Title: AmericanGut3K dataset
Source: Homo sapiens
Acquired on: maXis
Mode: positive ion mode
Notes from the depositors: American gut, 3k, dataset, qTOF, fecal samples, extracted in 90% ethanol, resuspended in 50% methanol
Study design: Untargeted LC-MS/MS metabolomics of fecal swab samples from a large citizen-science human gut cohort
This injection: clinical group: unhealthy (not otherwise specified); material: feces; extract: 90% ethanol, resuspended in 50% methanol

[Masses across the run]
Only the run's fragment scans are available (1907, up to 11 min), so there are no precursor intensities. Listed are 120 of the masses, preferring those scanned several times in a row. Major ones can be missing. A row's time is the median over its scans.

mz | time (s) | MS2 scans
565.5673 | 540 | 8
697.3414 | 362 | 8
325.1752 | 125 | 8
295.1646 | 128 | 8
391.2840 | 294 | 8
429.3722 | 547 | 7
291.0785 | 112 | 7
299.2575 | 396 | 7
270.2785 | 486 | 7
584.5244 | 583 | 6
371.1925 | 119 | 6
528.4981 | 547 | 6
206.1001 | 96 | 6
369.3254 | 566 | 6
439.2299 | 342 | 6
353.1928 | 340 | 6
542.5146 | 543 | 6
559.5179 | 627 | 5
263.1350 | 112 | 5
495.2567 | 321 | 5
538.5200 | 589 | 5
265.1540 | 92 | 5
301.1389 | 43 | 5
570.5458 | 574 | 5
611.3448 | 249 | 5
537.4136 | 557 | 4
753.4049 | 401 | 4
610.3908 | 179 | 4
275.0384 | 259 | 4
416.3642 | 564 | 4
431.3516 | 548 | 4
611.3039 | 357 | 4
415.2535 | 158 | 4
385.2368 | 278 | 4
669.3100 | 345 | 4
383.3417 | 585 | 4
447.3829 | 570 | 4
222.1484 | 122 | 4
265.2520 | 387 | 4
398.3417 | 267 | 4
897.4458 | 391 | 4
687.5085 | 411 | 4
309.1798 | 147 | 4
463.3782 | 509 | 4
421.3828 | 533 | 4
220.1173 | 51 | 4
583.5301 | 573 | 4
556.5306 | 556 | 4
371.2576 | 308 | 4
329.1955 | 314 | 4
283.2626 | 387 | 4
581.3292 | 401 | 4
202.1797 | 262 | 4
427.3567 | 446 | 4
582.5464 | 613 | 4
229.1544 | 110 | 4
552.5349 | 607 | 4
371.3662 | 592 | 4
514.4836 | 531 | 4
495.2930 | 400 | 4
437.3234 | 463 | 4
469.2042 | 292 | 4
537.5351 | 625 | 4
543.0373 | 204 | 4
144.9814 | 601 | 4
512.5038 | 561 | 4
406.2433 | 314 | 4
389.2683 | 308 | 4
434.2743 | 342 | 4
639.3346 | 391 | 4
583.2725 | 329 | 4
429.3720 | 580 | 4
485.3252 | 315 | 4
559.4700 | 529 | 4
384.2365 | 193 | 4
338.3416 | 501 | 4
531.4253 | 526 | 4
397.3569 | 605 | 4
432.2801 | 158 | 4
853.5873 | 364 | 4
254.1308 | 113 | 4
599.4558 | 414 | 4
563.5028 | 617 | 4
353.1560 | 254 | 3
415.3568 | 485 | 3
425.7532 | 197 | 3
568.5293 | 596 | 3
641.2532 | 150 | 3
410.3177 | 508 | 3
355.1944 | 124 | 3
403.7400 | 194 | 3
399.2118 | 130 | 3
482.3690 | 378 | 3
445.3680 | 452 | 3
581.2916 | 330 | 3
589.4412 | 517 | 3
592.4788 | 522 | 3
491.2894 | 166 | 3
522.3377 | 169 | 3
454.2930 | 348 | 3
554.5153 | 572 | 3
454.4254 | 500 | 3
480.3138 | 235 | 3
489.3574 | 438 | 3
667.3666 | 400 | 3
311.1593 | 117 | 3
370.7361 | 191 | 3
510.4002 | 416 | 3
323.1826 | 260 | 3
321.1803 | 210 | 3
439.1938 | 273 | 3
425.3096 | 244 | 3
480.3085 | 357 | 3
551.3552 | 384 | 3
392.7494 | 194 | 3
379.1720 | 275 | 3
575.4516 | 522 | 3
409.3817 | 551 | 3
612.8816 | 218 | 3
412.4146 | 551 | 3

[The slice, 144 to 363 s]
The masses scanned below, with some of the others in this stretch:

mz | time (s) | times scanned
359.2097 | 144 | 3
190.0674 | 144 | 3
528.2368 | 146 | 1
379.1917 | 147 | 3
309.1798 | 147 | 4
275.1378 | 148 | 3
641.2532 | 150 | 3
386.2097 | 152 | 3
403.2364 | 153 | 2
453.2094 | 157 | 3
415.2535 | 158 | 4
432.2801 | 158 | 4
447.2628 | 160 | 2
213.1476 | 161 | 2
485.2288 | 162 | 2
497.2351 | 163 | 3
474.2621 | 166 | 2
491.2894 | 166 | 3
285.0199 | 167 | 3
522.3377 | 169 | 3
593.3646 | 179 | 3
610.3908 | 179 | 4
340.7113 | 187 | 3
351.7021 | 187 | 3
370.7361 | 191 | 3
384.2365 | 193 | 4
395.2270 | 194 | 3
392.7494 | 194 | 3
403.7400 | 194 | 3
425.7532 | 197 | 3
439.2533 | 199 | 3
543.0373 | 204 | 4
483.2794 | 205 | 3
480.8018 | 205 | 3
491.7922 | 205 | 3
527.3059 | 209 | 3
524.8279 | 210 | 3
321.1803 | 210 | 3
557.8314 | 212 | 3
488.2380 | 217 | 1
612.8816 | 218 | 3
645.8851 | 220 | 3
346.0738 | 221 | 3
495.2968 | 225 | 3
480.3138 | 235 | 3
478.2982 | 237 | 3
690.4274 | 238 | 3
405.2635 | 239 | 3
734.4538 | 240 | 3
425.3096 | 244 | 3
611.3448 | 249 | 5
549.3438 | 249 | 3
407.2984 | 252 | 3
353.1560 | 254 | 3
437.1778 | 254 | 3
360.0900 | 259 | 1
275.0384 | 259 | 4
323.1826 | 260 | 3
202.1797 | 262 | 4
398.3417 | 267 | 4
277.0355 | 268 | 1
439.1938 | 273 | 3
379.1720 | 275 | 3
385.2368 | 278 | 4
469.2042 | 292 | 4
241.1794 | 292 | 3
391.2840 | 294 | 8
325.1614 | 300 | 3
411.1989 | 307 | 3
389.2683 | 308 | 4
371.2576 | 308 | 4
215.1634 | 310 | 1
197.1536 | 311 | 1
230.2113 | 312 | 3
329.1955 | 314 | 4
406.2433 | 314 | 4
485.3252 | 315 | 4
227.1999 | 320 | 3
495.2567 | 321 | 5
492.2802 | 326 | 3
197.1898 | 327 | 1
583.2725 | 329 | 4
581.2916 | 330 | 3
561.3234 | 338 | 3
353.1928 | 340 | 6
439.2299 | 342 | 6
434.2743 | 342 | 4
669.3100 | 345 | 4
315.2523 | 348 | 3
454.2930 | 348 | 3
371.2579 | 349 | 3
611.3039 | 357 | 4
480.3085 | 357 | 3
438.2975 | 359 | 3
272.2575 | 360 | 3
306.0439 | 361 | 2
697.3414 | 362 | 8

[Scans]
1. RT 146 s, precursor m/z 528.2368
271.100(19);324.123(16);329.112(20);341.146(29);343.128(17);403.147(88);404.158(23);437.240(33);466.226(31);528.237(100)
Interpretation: Formula C25H30FN7O5 ([M+H]+), rings plus double bonds: 14. No structure assigned.
Peak assignments:
329.112: C17H17N2O5+
343.128: C18H19N2O5+
528.237: C25H31FN7O5+ (precursor)

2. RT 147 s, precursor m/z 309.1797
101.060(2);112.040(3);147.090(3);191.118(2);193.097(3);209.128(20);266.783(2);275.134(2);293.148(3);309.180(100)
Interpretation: Ion C16H25N2O4+, likely [M+H]+ of C16H24N2O4; structure open. A better scan would help confirm this.
Peak assignments:
101.060: C5H9O2+
112.040: C5H6NO2+
191.118: C11H15N2O+
193.097: C10H13N2O2+
209.128: C11H17N2O2+
293.148: C15H21N2O4+
309.180: C16H25N2O4+ (precursor)

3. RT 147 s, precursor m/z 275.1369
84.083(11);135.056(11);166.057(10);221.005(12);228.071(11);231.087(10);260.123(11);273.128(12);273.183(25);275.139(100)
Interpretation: Tentative composition C15H19N2O3+. A better scan would help confirm this.

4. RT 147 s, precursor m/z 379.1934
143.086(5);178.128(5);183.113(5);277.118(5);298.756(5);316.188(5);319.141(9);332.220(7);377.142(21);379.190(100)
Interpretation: Small ions: 143.086 C11H11+.

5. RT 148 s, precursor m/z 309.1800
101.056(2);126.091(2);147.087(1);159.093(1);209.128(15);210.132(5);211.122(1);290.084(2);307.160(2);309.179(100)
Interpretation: Ion C16H25N2O4+, likely [M+H]+ of C16H24N2O4; structure open. A better scan would help confirm this.
Peak assignments:
126.091: C7H12NO+
209.128: C11H17N2O2+
211.122: C14H15N2+
309.179: C16H25N2O4+ (precursor)

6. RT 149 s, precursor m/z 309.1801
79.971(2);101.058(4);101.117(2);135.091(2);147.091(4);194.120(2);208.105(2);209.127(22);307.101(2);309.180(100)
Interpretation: Ion C16H25N2O4+, likely [M+H]+ of C16H24N2O4; structure open. A better scan would help confirm this.
Peak assignments:
135.091: C8H11N2+
147.091: C9H11N2+
209.127: C11H17N2O2+
309.180: C16H25N2O4+ (precursor)

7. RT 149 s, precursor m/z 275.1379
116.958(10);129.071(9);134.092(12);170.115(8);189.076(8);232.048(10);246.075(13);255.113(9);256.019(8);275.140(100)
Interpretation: Tentative composition C15H19N2O3+. A better scan would help confirm this.

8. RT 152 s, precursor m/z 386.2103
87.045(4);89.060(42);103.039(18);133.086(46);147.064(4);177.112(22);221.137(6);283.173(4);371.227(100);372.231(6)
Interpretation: Reads as magnesium adduct ion (MgC13H34N2O9+).

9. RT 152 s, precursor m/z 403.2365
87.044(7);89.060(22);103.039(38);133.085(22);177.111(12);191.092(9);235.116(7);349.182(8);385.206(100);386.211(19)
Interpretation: Reads as magnesium adduct ion (MgC14H36N4O6Na+).

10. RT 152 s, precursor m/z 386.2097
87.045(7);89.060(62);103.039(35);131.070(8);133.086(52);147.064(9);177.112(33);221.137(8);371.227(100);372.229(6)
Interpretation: Reads as magnesium adduct ion (MgC13H34N2O9+).

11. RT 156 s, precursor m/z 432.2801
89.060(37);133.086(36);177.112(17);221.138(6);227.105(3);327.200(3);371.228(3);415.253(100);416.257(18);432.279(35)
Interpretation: [M+NH4]+ of C18H38O10, probably Nonaethylene glycol, OCCOCCOCCOCCOCCOCCOCCOCCOCCO.
Ranked candidates for C18H38O10 [M+NH4]+:
Nonaethylene glycol, OCCOCCOCCOCCOCCOCCOCCOCCOCCO: 0.87
none of these: 0.13
Peak assignments:
89.060: C4H9O2+ (*CCOCCO)
133.086: C6H13O3+ (*CCOCCOCCO)
177.112: C8H17O4+ (*CCOCCOCCOCCO)
221.138: C10H21O5+ (*CCOCCOCCOCCOCCO)
415.253: C18H39O10+
432.279: C18H42NO10+ (precursor)

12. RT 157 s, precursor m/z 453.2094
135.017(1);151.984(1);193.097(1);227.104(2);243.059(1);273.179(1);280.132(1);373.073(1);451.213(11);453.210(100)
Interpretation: Appears at about the same time as scan 11, and together they fit one molecule, C18H38O10, as [M+NH4]+ there and [M+K]+ here. From this scan alone: Tentative composition C24H31F2O6+. A better scan would help confirm this.

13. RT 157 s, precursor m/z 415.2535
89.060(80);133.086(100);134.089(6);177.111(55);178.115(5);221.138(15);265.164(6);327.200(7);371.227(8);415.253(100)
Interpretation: Elutes with scan 11, and the two masses fit one molecule, C18H38O10, as [M+NH4]+ there and [M+H]+ here. Nonaethylene glycol, C18H38O10, [M+H]+, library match (level 2). SMILES OCCOCCOCCOCCOCCOCCOCCOCCOCCO Stereochemistry is not determined.
Peak assignments:
89.060: C4H9O2+ (*CCOCCO)
133.086: C6H13O3+ (*CCOCCOCCO)
177.111: C8H17O4+ (*CCOCCOCCOCCO)
221.138: C10H21O5+ (*CCOCCOCCOCCOCCO)
265.164: C12H25O6+ (*CCOCCOCCOCCOCCOCCO)
327.200: C14H31O8+ (*OCCOCCOCCOCCOCCOCCOCCO)
371.227: C16H35O9+
415.253: C18H39O10+ (precursor)

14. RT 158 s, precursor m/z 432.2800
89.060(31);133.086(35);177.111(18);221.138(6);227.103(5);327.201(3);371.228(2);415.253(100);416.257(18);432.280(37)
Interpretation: [M+NH4]+ of C18H38O10, probably Nonaethylene glycol, OCCOCCOCCOCCOCCOCCOCCOCCOCCO. Likely class: Organooxygen compounds.
Ranked candidates for C18H38O10 [M+NH4]+:
Nonaethylene glycol, OCCOCCOCCOCCOCCOCCOCCOCCOCCO: 0.87
none of these: 0.13
Peak assignments:
89.060: C4H9O2+ (*CCOCCO)
133.086: C6H13O3+ (*CCOCCOCCO)
177.111: C8H17O4+ (*CCOCCOCCOCCO)
221.138: C10H21O5+ (*CCOCCOCCOCCOCCO)
415.253: C18H39O10+
432.280: C18H42NO10+ (precursor)

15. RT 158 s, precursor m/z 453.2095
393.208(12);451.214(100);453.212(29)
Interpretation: Comes out with scan 11, and together they fit one molecule, C18H38O10, as [M+NH4]+ there and [M+K]+ here. So this ion is probably C18H38KO10+.

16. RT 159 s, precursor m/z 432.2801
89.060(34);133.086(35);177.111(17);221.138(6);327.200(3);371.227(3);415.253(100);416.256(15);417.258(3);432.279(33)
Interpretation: [M+NH4]+ of C18H38O10, probably Nonaethylene glycol, OCCOCCOCCOCCOCCOCCOCCOCCOCCO. Likely class: Organooxygen compounds.
Ranked candidates for C18H38O10 [M+NH4]+:
Nonaethylene glycol, OCCOCCOCCOCCOCCOCCOCCOCCOCCO: 0.87
none of these: 0.13
Peak assignments:
89.060: C4H9O2+ (*CCOCCO)
133.086: C6H13O3+ (*CCOCCOCCO)
177.111: C8H17O4+ (*CCOCCOCCOCCO)
221.138: C10H21O5+ (*CCOCCOCCOCCOCCO)
415.253: C18H39O10+
432.279: C18H42NO10+ (precursor)

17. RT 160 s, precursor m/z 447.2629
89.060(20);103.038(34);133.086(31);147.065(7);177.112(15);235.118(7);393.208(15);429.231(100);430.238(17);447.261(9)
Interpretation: Small ions: 103.038 C4H7O3+, 89.060 C4H9O2+.

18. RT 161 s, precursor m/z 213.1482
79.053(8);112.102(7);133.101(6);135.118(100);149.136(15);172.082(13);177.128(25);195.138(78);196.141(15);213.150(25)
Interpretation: Ion formula C12H21O3+; adduct and structure open. A better scan would help confirm this.

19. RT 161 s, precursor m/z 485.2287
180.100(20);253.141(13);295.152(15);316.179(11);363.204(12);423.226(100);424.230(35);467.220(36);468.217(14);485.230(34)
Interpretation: Candidate ion formulas, none certain: C27H37N2O2S2+ 0.11.

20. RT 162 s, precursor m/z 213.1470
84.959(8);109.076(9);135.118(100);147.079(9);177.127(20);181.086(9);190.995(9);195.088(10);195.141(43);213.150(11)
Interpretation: Ion C12H21O3+, likely [M+H]+ of C12H20O3; structure open. A better scan would help confirm this.
Ranked candidates for C12H20O3 [M+H]+:
Dihydrojasmonic Acid, CCCCCC1C(=O)CCC1CC(=O)O: 0.23
cucurbic acid, CCC=CCC1C(O)CCC1CC(=O)O: 0.06
none of these: 0.71
Peak assignments:
135.118: C10H15+
147.079: C10H11O+
177.127: C12H17O+
213.150: C12H21O3+ (precursor)

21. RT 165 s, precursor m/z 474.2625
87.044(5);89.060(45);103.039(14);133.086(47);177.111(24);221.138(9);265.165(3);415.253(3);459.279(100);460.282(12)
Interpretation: Small ions: 103.039 C4H7O3+, 89.060 C4H9O2+.

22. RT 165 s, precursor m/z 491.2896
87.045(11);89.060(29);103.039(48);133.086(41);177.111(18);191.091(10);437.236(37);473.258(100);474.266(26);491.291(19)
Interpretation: Tentative composition C28H44O5P+. This spectrum alone may not be enough to confirm it.

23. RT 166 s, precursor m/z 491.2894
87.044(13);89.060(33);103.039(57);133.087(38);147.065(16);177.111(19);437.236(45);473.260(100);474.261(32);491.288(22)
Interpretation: Tentative composition C28H44O5P+. This spectrum alone may not be enough to confirm it.

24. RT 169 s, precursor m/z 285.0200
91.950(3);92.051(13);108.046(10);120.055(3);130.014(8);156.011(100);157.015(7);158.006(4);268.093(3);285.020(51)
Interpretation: [M+H]+ of C10H9ClN4O2S; probably Sulfachloropyridazine, Nc1ccc(S(=O)(=O)Nc2ccc(Cl)nn2)cc1 or a near isomer. Likely class: Benzene and substituted derivatives. A better scan would help confirm this.
Peak assignments:
156.011: C6H6NO2S+
285.020: C10H10ClN4O2S+ (precursor)

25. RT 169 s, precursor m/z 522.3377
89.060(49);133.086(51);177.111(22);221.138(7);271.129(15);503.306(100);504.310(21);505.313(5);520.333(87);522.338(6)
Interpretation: Small ions: 133.086 C6H13O3+, 89.060 C4H9O2+.

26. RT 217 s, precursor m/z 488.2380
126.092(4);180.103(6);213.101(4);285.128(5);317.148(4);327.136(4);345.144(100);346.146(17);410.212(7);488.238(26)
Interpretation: Ion formula C25H34N3O7+; adduct and structure open.
Peak assignments:
317.148: C17H21N2O4+
345.144: C18H21N2O5+
488.238: C25H34N3O7+ (precursor)

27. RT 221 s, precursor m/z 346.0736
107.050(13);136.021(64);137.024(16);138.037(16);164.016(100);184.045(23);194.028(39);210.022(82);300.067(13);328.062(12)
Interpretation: Tentatively O=C(O)CN1C(=O)C(O)C(c2ccc(O)cc2)Sc2ccccc21 (C17H15NO5S, [M+H]+).
Ranked candidates for C17H15NO5S [M+H]+:
O=C(O)CN1C(=O)C(O)C(c2ccc(O)cc2)Sc2ccccc21: 0.66
none of these: 0.34
Peak assignments:
107.050: C7H7O+
136.021: C7H6NS+
138.037: C7H8NS+
164.016: C8H6NOS+
210.022: C9H8NO3S+
300.067: C16H14NO3S+
328.062: C17H14NO4S+

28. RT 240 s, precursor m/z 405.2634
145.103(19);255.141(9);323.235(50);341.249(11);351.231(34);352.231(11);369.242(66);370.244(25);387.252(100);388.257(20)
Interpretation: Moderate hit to 3a-7,12-diketo-cholanic-acid, C12CCC(C(C)CCC(=O)O)C1(C)C(=O)CC1C2C(=O)CC2CC(O)CCC21C; C24H36O5 as [M+H]+. The formula is firmer than the structure. Alternative with the same formula: CC(CCC(=O)O)C1CCC2C3C(=O)C(=O)C4CC(O)CCC4(C)C3CCC12C.
Peak assignments:
323.235: C23H31O+
341.249: C23H33O2+
351.231: C24H31O2+
369.242: C24H33O3+
387.252: C24H35O4+

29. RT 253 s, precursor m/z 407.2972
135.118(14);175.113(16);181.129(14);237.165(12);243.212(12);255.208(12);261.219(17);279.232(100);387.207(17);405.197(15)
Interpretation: Tentative composition C21H43O7+. A better scan would help confirm this.
Peak assignments:
243.212: C18H27+
261.219: C18H29O+
279.232: C18H31O2+

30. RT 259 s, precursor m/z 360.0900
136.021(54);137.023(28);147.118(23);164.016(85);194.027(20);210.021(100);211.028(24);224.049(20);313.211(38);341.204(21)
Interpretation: Unassigned.

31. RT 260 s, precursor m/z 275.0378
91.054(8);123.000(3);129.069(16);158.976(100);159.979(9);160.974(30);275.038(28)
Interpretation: Tentative composition C16H13Cl2+.
Peak assignments:
91.054: C7H7+
129.069: C10H9+
158.976: C7H5Cl2+
275.038: C16H13Cl2+ (precursor)

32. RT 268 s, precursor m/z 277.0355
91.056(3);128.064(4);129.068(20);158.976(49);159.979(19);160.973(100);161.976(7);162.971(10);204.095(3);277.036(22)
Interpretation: Reads as inorganic or metal-containing ion.

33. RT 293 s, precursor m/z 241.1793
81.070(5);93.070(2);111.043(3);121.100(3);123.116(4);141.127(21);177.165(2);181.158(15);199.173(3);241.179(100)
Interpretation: Ion formula C14H25O3+; adduct and structure open.
Peak assignments:
81.070: C6H9+
93.070: C7H9+
111.043: C6H7O2+
123.116: C9H15+
141.127: C9H17O+
181.158: C12H21O+
241.179: C14H25O3+ (precursor)

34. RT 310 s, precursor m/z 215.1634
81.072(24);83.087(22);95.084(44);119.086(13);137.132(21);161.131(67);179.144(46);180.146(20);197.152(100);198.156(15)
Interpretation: Ion C12H23O3+, likely [M+H]+ of C12H22O3; structure open.
Peak assignments:
95.084: C7H11+
119.086: C9H11+
137.132: C10H17+
161.131: C12H17+
179.144: C12H19O+
197.152: C12H21O2+

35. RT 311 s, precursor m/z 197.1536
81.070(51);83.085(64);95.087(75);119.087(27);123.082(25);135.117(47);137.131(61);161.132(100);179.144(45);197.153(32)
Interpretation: Comes out with scan 34, and the two masses fit one molecule, C12H22O3, as [M+H]+ there and [M+H-H2O]+ here. The ion is then C12H21O2+.
Peak assignments:
81.070: C6H9+
83.085: C6H11+
135.117: C10H15+
137.131: C10H17+
161.132: C12H17+
179.144: C12H19O+
197.153: C12H21O2+ (precursor)

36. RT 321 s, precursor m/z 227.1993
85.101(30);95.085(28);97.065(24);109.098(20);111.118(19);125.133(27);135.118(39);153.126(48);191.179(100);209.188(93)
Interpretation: Ion formula C14H27O2+; adduct and structure open. May be an in-source fragment.
Peak assignments:
85.101: C6H13+
95.085: C7H11+
97.065: C6H9O+
125.133: C9H17+
153.126: C10H17O+
191.179: C14H23+

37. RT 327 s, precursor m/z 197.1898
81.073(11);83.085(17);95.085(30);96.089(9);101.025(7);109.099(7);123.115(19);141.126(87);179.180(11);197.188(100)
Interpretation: Ion C13H25O+, likely [M+H]+ of C13H24O; structure open.
Peak assignments:
83.085: C6H11+
95.085: C7H11+
141.126: C9H17O+
179.180: C13H23+
197.188: C13H25O+ (precursor)

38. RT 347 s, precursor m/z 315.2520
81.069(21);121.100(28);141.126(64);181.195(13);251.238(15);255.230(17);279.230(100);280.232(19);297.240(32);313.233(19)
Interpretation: Ion C18H35O4+, likely [M+H]+ of C18H34O4; structure open.
Peak assignments:
81.069: C6H9+
121.100: C9H13+
141.126: C9H17O+
181.195: C13H25+
255.230: C16H31O2+
279.230: C18H31O2+
297.240: C18H33O3+

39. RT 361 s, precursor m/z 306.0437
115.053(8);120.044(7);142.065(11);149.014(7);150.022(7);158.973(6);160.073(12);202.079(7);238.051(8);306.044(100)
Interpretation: Tentative composition C16H14Cl2NO+. A better scan would help confirm this.

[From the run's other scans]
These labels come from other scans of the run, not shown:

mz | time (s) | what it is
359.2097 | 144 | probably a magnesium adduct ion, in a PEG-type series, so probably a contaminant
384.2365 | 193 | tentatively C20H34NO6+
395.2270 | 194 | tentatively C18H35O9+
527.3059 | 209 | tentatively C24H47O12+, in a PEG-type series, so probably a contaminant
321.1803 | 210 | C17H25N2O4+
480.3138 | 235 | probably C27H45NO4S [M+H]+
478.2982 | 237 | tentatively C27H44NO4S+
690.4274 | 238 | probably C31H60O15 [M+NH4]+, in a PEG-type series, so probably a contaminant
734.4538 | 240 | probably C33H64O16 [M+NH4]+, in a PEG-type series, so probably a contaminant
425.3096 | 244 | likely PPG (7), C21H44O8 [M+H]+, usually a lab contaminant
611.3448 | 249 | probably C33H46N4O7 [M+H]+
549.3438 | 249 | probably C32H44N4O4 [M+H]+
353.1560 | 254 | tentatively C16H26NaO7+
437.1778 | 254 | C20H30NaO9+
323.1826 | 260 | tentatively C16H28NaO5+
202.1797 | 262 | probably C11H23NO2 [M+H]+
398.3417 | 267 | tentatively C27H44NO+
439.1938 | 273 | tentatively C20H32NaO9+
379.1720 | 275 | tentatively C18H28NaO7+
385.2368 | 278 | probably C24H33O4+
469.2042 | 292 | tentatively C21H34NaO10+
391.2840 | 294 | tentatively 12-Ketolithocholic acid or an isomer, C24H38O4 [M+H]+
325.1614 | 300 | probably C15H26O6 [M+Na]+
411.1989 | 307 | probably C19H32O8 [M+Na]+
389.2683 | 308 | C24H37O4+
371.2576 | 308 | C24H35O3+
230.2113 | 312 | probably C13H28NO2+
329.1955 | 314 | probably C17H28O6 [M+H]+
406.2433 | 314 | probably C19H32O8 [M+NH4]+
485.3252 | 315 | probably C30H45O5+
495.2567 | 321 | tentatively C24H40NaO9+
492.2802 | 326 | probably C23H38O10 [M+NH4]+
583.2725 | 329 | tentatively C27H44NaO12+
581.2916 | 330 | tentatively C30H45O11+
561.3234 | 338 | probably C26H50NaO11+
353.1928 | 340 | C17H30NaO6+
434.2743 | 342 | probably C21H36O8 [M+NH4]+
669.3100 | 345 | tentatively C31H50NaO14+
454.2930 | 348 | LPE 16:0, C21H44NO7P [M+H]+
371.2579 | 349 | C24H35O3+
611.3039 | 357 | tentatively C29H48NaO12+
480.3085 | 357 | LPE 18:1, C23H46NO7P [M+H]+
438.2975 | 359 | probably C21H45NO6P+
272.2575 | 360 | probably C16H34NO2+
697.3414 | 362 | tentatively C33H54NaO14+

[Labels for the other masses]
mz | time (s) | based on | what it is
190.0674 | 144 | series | likely an ethoxylated polymer, in a series 44.026 Da apart in neutral mass
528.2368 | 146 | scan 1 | probably C25H30FN7O5 [M+H]+
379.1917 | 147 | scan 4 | no label
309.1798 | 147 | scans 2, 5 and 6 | probably C16H24N2O4 [M+H]+
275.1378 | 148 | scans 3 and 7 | tentatively C15H19N2O3+
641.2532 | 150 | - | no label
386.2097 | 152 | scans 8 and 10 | probably a magnesium adduct ion, in a PEG-type series, so probably a contaminant
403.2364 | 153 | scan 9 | probably a magnesium adduct ion, in a PEG-type series, so probably a contaminant
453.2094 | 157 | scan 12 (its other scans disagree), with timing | tentatively C24H31F2O6+, though it may just be [M+K]+ of the molecule that gives 415.2535 (putatively Nonaethylene glycol), usually a lab contaminant
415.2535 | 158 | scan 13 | putatively Nonaethylene glycol, C18H38O10 [M+H]+, usually a lab contaminant
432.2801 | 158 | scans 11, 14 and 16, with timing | probably [M+NH4]+ of the molecule that gives 415.2535 (putatively Nonaethylene glycol), usually a lab contaminant
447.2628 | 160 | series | likely an ethoxylated polymer, in a series 44.026 Da apart in neutral mass
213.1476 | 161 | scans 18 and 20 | probably C12H20O3 [M+H]+
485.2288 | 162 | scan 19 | no label
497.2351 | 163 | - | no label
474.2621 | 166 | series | likely an ethoxylated polymer, in a series 44.026 Da apart in neutral mass
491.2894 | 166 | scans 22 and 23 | tentatively C28H44O5P+, in a PEG-type series, so probably a contaminant
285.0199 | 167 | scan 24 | likely Sulfachloropyridazine or an isomer, C10H9ClN4O2S [M+H]+, often an added standard
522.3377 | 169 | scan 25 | no label
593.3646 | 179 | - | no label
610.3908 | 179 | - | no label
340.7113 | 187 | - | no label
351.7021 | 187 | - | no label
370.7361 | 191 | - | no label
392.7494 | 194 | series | likely an ethoxylated polymer, in a series 44.026 Da apart in neutral mass
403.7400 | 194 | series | likely an ethoxylated polymer, in a series 44.026 Da apart in neutral mass
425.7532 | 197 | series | likely an ethoxylated polymer, in a series 44.026 Da apart in neutral mass
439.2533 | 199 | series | likely an ethoxylated polymer, in a series 44.026 Da apart in neutral mass
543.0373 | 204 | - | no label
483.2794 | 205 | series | likely an ethoxylated polymer, in a series 44.026 Da apart in neutral mass
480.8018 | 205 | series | likely an ethoxylated polymer, in a series 44.026 Da apart in neutral mass
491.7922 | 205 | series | likely an ethoxylated polymer, in a series 44.026 Da apart in neutral mass
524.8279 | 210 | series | likely an ethoxylated polymer, in a series 44.026 Da apart in neutral mass
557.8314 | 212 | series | likely an ethoxylated polymer, in a series 44.026 Da apart in neutral mass
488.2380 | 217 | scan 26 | C25H34N3O7+
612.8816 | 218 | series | likely an ethoxylated polymer, in a series 44.026 Da apart in neutral mass
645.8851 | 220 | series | likely an ethoxylated polymer, in a series 44.026 Da apart in neutral mass
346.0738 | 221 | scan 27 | tentatively O=C(O)CN1C(=O)C(O)C(c2ccc(O)cc2)Sc2ccccc21, C17H15NO5S [M+H]+
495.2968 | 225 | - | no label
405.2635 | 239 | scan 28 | tentatively 3a-7,12-diketo-cholanic-acid or an isomer, C24H36O5 [M+H]+
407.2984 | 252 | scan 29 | tentatively C21H43O7+
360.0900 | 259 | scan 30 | no label
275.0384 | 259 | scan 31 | tentatively C16H13Cl2+
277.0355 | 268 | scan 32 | probably an inorganic or metal-containing ion
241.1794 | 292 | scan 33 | C14H25O3+
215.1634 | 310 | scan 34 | probably C12H22O3 [M+H]+
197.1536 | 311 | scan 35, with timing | probably [M+H-H2O]+ of the molecule that gives 215.1634 (C12H22O3)
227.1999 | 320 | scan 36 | C14H27O2+
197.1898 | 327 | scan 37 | probably C13H24O [M+H]+
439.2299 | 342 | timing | probably [M+Na]+ of the molecule that gives 434.2743 (C21H36O8)
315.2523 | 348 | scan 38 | probably C18H34O4 [M+H]+
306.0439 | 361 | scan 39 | tentatively C16H14Cl2NO+

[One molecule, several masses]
- At 158 s, 2 masses probably come from one molecule, putatively Nonaethylene glycol (C18H38O10), usually a lab contaminant: 415.2535 [M+H]+ and 432.2801 [M+NH4]+.
- At 310 s, 2 masses probably come from one molecule, C12H22O3: 215.1634 [M+H]+ and 197.1536 [M+H-H2O]+.
- At 342 s, 2 masses probably come from one molecule, C21H36O8: 434.2743 [M+NH4]+ and 439.2299 [M+Na]+.